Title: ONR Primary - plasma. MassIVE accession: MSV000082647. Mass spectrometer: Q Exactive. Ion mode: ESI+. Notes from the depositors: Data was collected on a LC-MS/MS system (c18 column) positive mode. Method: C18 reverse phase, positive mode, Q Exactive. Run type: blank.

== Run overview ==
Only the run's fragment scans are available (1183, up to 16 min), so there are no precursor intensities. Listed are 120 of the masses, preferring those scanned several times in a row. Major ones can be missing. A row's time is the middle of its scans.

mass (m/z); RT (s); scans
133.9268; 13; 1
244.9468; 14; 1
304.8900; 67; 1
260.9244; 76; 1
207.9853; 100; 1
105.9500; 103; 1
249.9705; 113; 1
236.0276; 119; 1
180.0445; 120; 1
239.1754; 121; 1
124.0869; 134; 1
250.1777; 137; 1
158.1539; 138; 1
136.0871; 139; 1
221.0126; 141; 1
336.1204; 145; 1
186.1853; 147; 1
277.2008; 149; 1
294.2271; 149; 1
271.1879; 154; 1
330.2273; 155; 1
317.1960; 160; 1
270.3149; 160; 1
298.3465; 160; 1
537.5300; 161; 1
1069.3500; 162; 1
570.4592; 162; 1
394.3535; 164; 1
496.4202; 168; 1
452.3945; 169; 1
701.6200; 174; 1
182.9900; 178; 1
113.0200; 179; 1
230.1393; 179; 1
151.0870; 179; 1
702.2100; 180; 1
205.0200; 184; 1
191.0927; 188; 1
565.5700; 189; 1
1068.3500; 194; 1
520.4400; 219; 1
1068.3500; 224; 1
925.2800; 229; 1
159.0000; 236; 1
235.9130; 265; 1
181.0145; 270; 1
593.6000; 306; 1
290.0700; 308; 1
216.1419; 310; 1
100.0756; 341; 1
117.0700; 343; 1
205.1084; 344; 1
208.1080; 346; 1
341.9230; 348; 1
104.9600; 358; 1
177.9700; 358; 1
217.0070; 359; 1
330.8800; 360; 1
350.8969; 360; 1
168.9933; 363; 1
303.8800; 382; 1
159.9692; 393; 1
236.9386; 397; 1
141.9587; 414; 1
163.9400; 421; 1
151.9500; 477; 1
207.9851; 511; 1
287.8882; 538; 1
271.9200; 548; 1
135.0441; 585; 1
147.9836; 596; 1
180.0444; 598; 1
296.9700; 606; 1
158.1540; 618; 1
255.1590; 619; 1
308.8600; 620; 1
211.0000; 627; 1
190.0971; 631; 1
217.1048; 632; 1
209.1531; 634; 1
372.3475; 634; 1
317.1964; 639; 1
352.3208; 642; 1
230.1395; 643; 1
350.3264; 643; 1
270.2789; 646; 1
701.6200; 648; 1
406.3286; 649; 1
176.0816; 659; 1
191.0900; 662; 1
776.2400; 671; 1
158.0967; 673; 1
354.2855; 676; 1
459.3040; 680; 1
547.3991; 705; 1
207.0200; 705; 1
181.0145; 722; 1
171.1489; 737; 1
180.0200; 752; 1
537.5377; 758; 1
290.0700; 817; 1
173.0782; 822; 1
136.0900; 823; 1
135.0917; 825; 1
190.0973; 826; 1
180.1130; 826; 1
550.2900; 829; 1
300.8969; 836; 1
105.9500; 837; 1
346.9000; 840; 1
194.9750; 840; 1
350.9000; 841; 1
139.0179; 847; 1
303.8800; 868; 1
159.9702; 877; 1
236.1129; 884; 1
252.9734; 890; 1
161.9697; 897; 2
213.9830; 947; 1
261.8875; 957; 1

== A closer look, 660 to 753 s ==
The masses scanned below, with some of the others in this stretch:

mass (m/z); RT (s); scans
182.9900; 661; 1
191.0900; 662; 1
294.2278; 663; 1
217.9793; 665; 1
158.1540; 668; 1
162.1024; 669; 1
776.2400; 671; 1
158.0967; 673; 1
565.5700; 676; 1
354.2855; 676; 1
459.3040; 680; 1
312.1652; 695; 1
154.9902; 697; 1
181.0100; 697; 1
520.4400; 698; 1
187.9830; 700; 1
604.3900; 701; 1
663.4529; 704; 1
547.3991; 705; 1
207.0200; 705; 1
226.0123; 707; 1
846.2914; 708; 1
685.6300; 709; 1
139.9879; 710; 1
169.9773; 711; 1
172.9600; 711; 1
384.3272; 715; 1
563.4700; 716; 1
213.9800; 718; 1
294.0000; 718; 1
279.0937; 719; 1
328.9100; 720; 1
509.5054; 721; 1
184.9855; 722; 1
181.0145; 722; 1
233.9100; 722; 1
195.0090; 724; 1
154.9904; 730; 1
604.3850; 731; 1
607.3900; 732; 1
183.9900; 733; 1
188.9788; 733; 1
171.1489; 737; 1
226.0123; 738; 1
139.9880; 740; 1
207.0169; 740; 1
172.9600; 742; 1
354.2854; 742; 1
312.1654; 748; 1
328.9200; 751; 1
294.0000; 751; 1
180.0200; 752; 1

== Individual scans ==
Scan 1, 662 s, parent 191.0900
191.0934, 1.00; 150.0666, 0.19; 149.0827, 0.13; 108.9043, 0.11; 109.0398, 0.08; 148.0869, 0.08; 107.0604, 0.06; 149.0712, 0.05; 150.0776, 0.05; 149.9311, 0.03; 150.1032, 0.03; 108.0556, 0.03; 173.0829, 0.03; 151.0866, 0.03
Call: The ion is C9H11N4O+.
Peaks: 191.0934: precursor; 173.0829: C9H9N4+ (H2O lost); 151.0866: C8H11N2O+ (CN2 lost); 150.0666: C7H8N3O+ (C2H3N lost); 149.0827: C7H9N4+ (C2H2O lost); 149.0712: C8H9N2O+ (CH2N2 lost); 148.0869: C8H10N3+ (HNCO lost); 109.0398: C5H5N2O+ (C4H6N2 lost); 108.0556: C5H6N3+ (C4H5NO lost); 107.0604: C6H7N2+ (C3H4N2O lost)

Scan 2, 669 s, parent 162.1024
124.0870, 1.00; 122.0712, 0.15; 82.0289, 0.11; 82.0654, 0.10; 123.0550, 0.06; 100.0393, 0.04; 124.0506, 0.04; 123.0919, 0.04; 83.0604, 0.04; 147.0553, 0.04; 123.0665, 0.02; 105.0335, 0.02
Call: The ion is C9H12N3+.
Peaks: 124.0870: C6H10N3+ (C3H2 lost); 123.0919: C7H11N2+ (C2HN lost); 122.0712: C6H8N3+ (C3H4 lost); 82.0654: C5H8N+ (C4H4N2 lost)

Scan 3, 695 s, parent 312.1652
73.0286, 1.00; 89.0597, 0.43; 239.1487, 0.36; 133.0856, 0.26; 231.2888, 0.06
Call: C12H26NO8+; most likely C12H22O8 as [M+NH4]+. No structure assigned. Likely class: Carboxylic acids and derivatives.
Ranked candidates for C12H22O8 [M+NH4]+: O=COCCOCCOCCOCCOCCOC=O (in silico) 0.18; not listed 0.82
Peaks: 239.1487: C10H23O6+ (C2H3NO2 lost); 133.0856: C6H13O3+ (C6H13NO5 lost); 89.0597: C4H9O2+; 73.0286: C3H5O2+

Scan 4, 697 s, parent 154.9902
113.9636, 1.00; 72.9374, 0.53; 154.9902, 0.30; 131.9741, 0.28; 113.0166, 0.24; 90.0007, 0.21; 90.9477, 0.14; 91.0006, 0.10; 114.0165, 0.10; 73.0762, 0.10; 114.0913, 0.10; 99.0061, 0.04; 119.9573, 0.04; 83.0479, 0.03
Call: Likely iron adduct ion: FeC4H7N2O+.

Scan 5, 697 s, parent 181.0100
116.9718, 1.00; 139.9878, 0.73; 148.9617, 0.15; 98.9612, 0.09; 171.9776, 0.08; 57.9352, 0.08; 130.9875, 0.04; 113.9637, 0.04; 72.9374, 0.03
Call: Likely inorganic or metal-containing ion.

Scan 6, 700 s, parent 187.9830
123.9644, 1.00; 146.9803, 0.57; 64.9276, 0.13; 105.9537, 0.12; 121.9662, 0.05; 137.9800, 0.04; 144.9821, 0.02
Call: Likely inorganic or metal-containing ion.

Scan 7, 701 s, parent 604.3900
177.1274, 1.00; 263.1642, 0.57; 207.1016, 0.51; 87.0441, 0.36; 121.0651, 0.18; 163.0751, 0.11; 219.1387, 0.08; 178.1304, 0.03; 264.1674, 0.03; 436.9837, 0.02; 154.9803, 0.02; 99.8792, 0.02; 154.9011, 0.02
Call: Likely Cc1cc(CCC(=O)OCCOCCOCCOC(=O)CCc2cc(C)c(O)c(C(C)(C)C)c2)cc(C(C)(C)C)c1O (C34H50O8, [M+NH4]+). Likely class: Benzene and substituted derivatives.
Ranked candidates for C34H50O8 [M+NH4]+: Cc1cc(CCC(=O)OCCOCCOCCOC(=O)CCc2cc(C)c(O)c(C(C)(C)C)c2)cc(C(C)(C)C)c1O 0.85; not listed 0.15
Peaks: 263.1642: C16H23O3+ from *CCOC(=O)CCc1cc(C)c(O)c(C(C)(C)C)c1; 219.1387: C14H19O2+ from *C(=O)CCc1cc(C)c(O)c(C(C)(C)C)c1; 207.1016: C12H15O3+; 177.1274: C12H17O+ from *Cc1cc(C)c(O)c(C(C)(C)C)c1; 163.0751: C10H11O2+; 121.0651: C8H9O+; 87.0441: C4H7O2+

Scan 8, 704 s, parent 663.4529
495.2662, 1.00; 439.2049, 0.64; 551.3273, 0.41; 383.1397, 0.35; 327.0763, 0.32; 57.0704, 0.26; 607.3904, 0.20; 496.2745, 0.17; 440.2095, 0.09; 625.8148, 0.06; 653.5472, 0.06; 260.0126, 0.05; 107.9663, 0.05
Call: Likely Tris(2,4-di-tert-butylphenyl)phosphate, CC(C)(C)c1ccc(OP(=O)(Oc2ccc(C(C)(C)C)cc2C(C)(C)C)Oc2ccc(C(C)(C)C)cc2C(C)(C)C)c(C(C)(C)C)c1 or a close isomer (C42H63O4P, [M+H]+). Likely class: Organic phosphoric acids and derivatives.
Ranked candidates for C42H63O4P [M+H]+: Tris(2,4-di-tert-butylphenyl)phosphate, CC(C)(C)c1ccc(OP(=O)(Oc2ccc(C(C)(C)C)cc2C(C)(C)C)Oc2ccc(C(C)(C)C)cc2C(C)(C)C)c(C(C)(C)C)c1 0.40; not listed 0.60
Peaks: 607.3904: C38H56O4P+ (C4H8 lost); 551.3273: C34H48O4P+ (C8H16 lost); 496.2745: C30H41O4P+•; 495.2662: C30H40O4P+ (C12H24 lost); 439.2049: C26H32O4P+; 383.1397: C22H24O4P+; 327.0763: C18H16O4P+; 57.0704: C4H9+

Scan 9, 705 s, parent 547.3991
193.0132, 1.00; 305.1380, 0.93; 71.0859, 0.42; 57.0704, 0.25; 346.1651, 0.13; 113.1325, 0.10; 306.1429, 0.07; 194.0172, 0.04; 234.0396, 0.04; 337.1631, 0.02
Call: C33H55O6+; most likely C33H54O6 as [M+H]+. No structure assigned. Likely class: Benzene and substituted derivatives.
Peaks: 305.1380: C17H21O5+; 193.0132: C9H5O5+; 113.1325: C8H17+; 71.0859: C5H11+; 57.0704: C4H9+

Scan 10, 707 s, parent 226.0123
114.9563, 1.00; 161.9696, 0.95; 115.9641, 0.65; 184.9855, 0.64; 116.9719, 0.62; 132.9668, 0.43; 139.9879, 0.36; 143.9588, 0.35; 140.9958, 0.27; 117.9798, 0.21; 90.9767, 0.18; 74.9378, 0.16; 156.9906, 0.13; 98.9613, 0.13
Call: Likely inorganic or metal-containing ion.

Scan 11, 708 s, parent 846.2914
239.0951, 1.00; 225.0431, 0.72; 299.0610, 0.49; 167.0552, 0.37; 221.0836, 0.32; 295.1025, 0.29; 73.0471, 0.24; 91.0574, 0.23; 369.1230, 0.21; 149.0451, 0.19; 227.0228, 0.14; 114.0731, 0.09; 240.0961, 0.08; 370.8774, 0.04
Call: Likely siloxane background ion.

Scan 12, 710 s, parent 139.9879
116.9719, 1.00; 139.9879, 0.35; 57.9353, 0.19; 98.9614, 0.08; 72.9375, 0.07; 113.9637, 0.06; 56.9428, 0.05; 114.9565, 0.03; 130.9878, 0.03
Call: Likely inorganic or metal-containing ion.

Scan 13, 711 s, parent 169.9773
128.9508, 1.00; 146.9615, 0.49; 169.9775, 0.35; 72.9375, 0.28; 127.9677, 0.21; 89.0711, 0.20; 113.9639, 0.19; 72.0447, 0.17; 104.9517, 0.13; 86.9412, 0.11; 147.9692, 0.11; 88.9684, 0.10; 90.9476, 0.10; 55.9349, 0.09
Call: Likely inorganic or metal-containing ion.

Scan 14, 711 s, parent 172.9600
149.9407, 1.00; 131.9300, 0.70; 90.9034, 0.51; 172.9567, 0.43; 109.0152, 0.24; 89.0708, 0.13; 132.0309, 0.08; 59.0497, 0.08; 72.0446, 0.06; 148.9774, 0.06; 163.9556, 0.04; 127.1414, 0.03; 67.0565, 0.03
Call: Unassigned.

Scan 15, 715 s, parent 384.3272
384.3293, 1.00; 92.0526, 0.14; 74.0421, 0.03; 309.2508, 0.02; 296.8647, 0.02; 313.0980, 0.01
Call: Best ion formula, uncertain: C26H42NO+.

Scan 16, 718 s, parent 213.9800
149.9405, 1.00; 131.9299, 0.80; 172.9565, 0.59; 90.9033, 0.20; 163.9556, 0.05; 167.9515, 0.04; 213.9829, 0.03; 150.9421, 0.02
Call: Likely inorganic or metal-containing ion.

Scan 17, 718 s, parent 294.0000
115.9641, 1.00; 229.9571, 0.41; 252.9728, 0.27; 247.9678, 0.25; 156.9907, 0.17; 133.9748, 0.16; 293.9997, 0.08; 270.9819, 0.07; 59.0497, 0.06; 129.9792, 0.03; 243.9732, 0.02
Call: Likely inorganic or metal-containing ion.

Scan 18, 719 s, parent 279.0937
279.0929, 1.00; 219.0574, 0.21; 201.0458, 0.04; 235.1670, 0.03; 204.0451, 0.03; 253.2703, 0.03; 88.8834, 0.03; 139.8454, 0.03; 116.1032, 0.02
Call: Precursor loses C6H6 to 201.0458. Ranked ion formulas (unconfirmed): C14H13F2N2O2+, score 0.18.

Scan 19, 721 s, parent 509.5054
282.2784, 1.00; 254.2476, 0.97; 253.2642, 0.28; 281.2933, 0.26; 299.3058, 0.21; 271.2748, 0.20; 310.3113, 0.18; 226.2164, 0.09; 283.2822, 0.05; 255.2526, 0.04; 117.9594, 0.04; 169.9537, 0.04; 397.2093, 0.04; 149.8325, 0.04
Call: Tentatively N-[2-(tetradecanoylamino)ethyl]hexadecanamide, CCCCCCCCCCCCCCCC(=O)NCCNC(=O)CCCCCCCCCCCCC or a related isomer (C32H64N2O2, [M+H]+). Likely class: Fatty Acyls.
Ranked candidates for C32H64N2O2 [M+H]+: N-[2-(tetradecanoylamino)ethyl]hexadecanamide, CCCCCCCCCCCCCCCC(=O)NCCNC(=O)CCCCCCCCCCCCC 0.31; not listed 0.69
Peaks: 310.3113: C20H40NO+ (C12H25NO lost); 299.3058: C18H39N2O+; 282.2784: C18H36NO+; 281.2933: C18H37N2+; 271.2748: C16H35N2O+; 254.2476: C16H32NO+; 253.2642: C16H33N2+; 226.2164: C14H28NO+

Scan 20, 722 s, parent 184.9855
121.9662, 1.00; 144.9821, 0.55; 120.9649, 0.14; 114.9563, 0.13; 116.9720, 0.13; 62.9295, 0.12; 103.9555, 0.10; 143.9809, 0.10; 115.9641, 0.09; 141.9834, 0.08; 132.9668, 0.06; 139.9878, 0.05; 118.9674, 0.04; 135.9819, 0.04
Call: Likely inorganic or metal-containing ion.

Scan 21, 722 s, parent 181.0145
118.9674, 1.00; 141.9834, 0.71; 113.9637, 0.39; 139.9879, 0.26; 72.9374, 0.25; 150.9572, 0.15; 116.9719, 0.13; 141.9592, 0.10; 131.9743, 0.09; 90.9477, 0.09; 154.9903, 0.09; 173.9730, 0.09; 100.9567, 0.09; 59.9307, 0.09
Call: Likely inorganic or metal-containing ion.

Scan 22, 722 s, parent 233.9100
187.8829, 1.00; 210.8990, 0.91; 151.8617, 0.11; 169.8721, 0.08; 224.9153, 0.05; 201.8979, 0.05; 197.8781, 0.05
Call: Likely inorganic or metal-containing ion.

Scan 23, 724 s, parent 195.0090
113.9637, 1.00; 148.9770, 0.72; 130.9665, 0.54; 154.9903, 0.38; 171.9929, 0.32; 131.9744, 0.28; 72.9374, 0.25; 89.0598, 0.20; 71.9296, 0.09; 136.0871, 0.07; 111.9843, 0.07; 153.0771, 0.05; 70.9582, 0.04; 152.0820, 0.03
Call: Likely inorganic or metal-containing ion.

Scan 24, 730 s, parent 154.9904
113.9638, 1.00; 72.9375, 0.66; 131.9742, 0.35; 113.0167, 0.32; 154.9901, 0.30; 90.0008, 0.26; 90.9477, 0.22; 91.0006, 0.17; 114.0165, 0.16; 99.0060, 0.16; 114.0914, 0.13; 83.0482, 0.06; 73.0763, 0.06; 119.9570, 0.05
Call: Likely iron adduct ion: FeC4H7N2O+.

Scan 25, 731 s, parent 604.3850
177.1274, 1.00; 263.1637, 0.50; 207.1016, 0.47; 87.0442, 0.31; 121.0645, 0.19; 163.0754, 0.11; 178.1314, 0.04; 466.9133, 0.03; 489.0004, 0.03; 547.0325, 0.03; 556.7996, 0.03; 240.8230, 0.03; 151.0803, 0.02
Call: Likely Cc1cc(CCC(=O)OCCOCCOCCOC(=O)CCc2cc(C)c(O)c(C(C)(C)C)c2)cc(C(C)(C)C)c1O (C34H50O8, [M+NH4]+). Likely class: Benzene and substituted derivatives.
Ranked candidates for C34H50O8 [M+NH4]+: Cc1cc(CCC(=O)OCCOCCOCCOC(=O)CCc2cc(C)c(O)c(C(C)(C)C)c2)cc(C(C)(C)C)c1O 0.85; not listed 0.15
Peaks: 263.1637: C16H23O3+ from *CCOC(=O)CCc1cc(C)c(O)c(C(C)(C)C)c1; 207.1016: C12H15O3+; 177.1274: C12H17O+ from *Cc1cc(C)c(O)c(C(C)(C)C)c1; 163.0754: C10H11O2+; 121.0645: C8H9O+; 87.0442: C4H7O2+

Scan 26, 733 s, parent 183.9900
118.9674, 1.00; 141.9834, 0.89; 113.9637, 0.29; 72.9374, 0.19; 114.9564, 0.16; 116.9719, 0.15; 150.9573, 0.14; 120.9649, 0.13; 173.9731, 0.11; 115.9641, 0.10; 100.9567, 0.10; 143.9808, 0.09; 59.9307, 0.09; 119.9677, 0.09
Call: Likely inorganic or metal-containing ion.

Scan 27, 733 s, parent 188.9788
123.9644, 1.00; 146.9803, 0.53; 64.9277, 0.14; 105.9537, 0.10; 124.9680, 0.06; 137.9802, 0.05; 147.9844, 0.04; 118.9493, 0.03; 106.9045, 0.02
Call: Likely inorganic or metal-containing ion.

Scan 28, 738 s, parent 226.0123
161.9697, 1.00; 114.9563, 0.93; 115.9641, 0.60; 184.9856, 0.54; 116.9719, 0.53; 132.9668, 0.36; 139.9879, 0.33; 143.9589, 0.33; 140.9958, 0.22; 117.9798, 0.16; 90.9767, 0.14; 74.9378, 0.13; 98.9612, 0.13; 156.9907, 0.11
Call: Likely inorganic or metal-containing ion.

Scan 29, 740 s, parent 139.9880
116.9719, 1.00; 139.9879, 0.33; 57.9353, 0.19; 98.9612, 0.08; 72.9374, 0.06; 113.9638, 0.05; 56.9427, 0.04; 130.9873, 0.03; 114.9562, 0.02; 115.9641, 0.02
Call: Likely inorganic or metal-containing ion.

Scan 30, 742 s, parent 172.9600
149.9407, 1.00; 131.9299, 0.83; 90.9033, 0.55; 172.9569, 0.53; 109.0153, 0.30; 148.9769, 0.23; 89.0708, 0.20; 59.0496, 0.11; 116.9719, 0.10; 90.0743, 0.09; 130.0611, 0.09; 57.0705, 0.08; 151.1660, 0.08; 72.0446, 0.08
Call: No confident match or formula.

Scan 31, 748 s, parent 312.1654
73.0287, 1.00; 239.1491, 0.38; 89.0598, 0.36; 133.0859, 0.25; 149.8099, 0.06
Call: C12H26NO8+; most likely C12H22O8 as [M+NH4]+. No structure assigned. Likely class: Carboxylic acids and derivatives.
Ranked candidates for C12H22O8 [M+NH4]+: O=COCCOCCOCCOCCOCCOC=O (in silico) 0.18; not listed 0.82
Peaks: 239.1491: C10H23O6+ (C2H3NO2 lost); 133.0859: C6H13O3+ (C6H13NO5 lost); 89.0598: C4H9O2+; 73.0287: C3H5O2+

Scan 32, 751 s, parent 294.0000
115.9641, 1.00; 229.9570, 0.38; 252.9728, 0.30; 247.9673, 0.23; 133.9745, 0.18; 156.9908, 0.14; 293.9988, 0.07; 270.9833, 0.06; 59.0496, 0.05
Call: Likely inorganic or metal-containing ion.

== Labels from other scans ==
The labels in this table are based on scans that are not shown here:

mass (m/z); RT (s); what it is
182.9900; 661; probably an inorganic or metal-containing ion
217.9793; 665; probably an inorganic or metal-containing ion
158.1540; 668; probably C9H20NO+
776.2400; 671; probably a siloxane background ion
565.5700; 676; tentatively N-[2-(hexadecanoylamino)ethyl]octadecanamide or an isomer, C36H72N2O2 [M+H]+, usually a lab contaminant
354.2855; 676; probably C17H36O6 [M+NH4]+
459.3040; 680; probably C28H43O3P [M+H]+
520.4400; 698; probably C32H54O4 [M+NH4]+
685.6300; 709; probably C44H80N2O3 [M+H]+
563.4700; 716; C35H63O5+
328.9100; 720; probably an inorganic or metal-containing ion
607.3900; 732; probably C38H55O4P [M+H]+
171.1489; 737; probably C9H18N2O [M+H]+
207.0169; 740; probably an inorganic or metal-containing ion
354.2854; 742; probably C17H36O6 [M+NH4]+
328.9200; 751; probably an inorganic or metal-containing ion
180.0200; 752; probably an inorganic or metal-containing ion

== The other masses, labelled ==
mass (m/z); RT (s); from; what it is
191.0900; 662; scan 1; C9H11N4O+
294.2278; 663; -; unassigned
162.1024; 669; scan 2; C9H12N3+
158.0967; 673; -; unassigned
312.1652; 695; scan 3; probably C12H22O8 [M+NH4]+
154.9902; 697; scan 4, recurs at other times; probably an iron adduct ion (perhaps background, or a peak's tail)
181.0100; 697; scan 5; probably an inorganic or metal-containing ion
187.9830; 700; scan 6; probably an inorganic or metal-containing ion
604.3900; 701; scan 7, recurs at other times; likely Cc1cc(CCC(=O)OCCOCCOCCOC(=O)CCc2cc(C)c(O)c(C(C)(C)C)c2)cc(C(C)(C)C)c1O, C34H50O8 [M+NH4]+, usually a lab contaminant (perhaps background, or a peak's tail)
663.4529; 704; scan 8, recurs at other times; likely Tris(2,4-di-tert-butylphenyl)phosphate or an isomer, C42H63O4P [M+H]+, usually a lab contaminant (perhaps background, or a peak's tail)
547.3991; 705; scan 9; probably C33H54O6 [M+H]+
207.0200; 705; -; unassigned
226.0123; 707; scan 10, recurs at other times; probably an inorganic or metal-containing ion (perhaps background, or a peak's tail)
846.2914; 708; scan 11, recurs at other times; probably a siloxane background ion (perhaps background, or a peak's tail)
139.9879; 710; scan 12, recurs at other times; probably an inorganic or metal-containing ion (perhaps background, or a peak's tail)
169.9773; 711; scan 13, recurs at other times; probably an inorganic or metal-containing ion (perhaps background, or a peak's tail)
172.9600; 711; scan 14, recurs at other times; unassigned (perhaps background, or a peak's tail)
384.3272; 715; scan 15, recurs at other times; tentatively C26H42NO+ (perhaps background, or a peak's tail)
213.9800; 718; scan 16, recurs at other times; probably an inorganic or metal-containing ion (perhaps background, or a peak's tail)
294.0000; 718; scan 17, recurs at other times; probably an inorganic or metal-containing ion (perhaps background, or a peak's tail)
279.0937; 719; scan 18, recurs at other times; unassigned (perhaps background, or a peak's tail)
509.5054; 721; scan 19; tentatively N-[2-(tetradecanoylamino)ethyl]hexadecanamide or an isomer, C32H64N2O2 [M+H]+, usually a lab contaminant
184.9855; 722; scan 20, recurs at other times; probably an inorganic or metal-containing ion (perhaps background, or a peak's tail)
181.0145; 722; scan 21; probably an inorganic or metal-containing ion
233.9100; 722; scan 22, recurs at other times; probably an inorganic or metal-containing ion (perhaps background, or a peak's tail)
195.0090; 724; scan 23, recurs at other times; probably an inorganic or metal-containing ion (perhaps background, or a peak's tail)
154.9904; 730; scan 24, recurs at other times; probably an iron adduct ion (perhaps background, or a peak's tail)
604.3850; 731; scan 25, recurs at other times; likely Cc1cc(CCC(=O)OCCOCCOCCOC(=O)CCc2cc(C)c(O)c(C(C)(C)C)c2)cc(C(C)(C)C)c1O, C34H50O8 [M+NH4]+, usually a lab contaminant (perhaps background, or a peak's tail)
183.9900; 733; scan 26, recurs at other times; probably an inorganic or metal-containing ion (perhaps background, or a peak's tail)
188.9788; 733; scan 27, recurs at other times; probably an inorganic or metal-containing ion (perhaps background, or a peak's tail)
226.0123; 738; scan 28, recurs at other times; probably an inorganic or metal-containing ion (perhaps background, or a peak's tail)
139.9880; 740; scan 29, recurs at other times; probably an inorganic or metal-containing ion (perhaps background, or a peak's tail)
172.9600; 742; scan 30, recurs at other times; unassigned (perhaps background, or a peak's tail)
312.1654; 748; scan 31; probably C12H22O8 [M+NH4]+
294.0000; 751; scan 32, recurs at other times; probably an inorganic or metal-containing ion (perhaps background, or a peak's tail)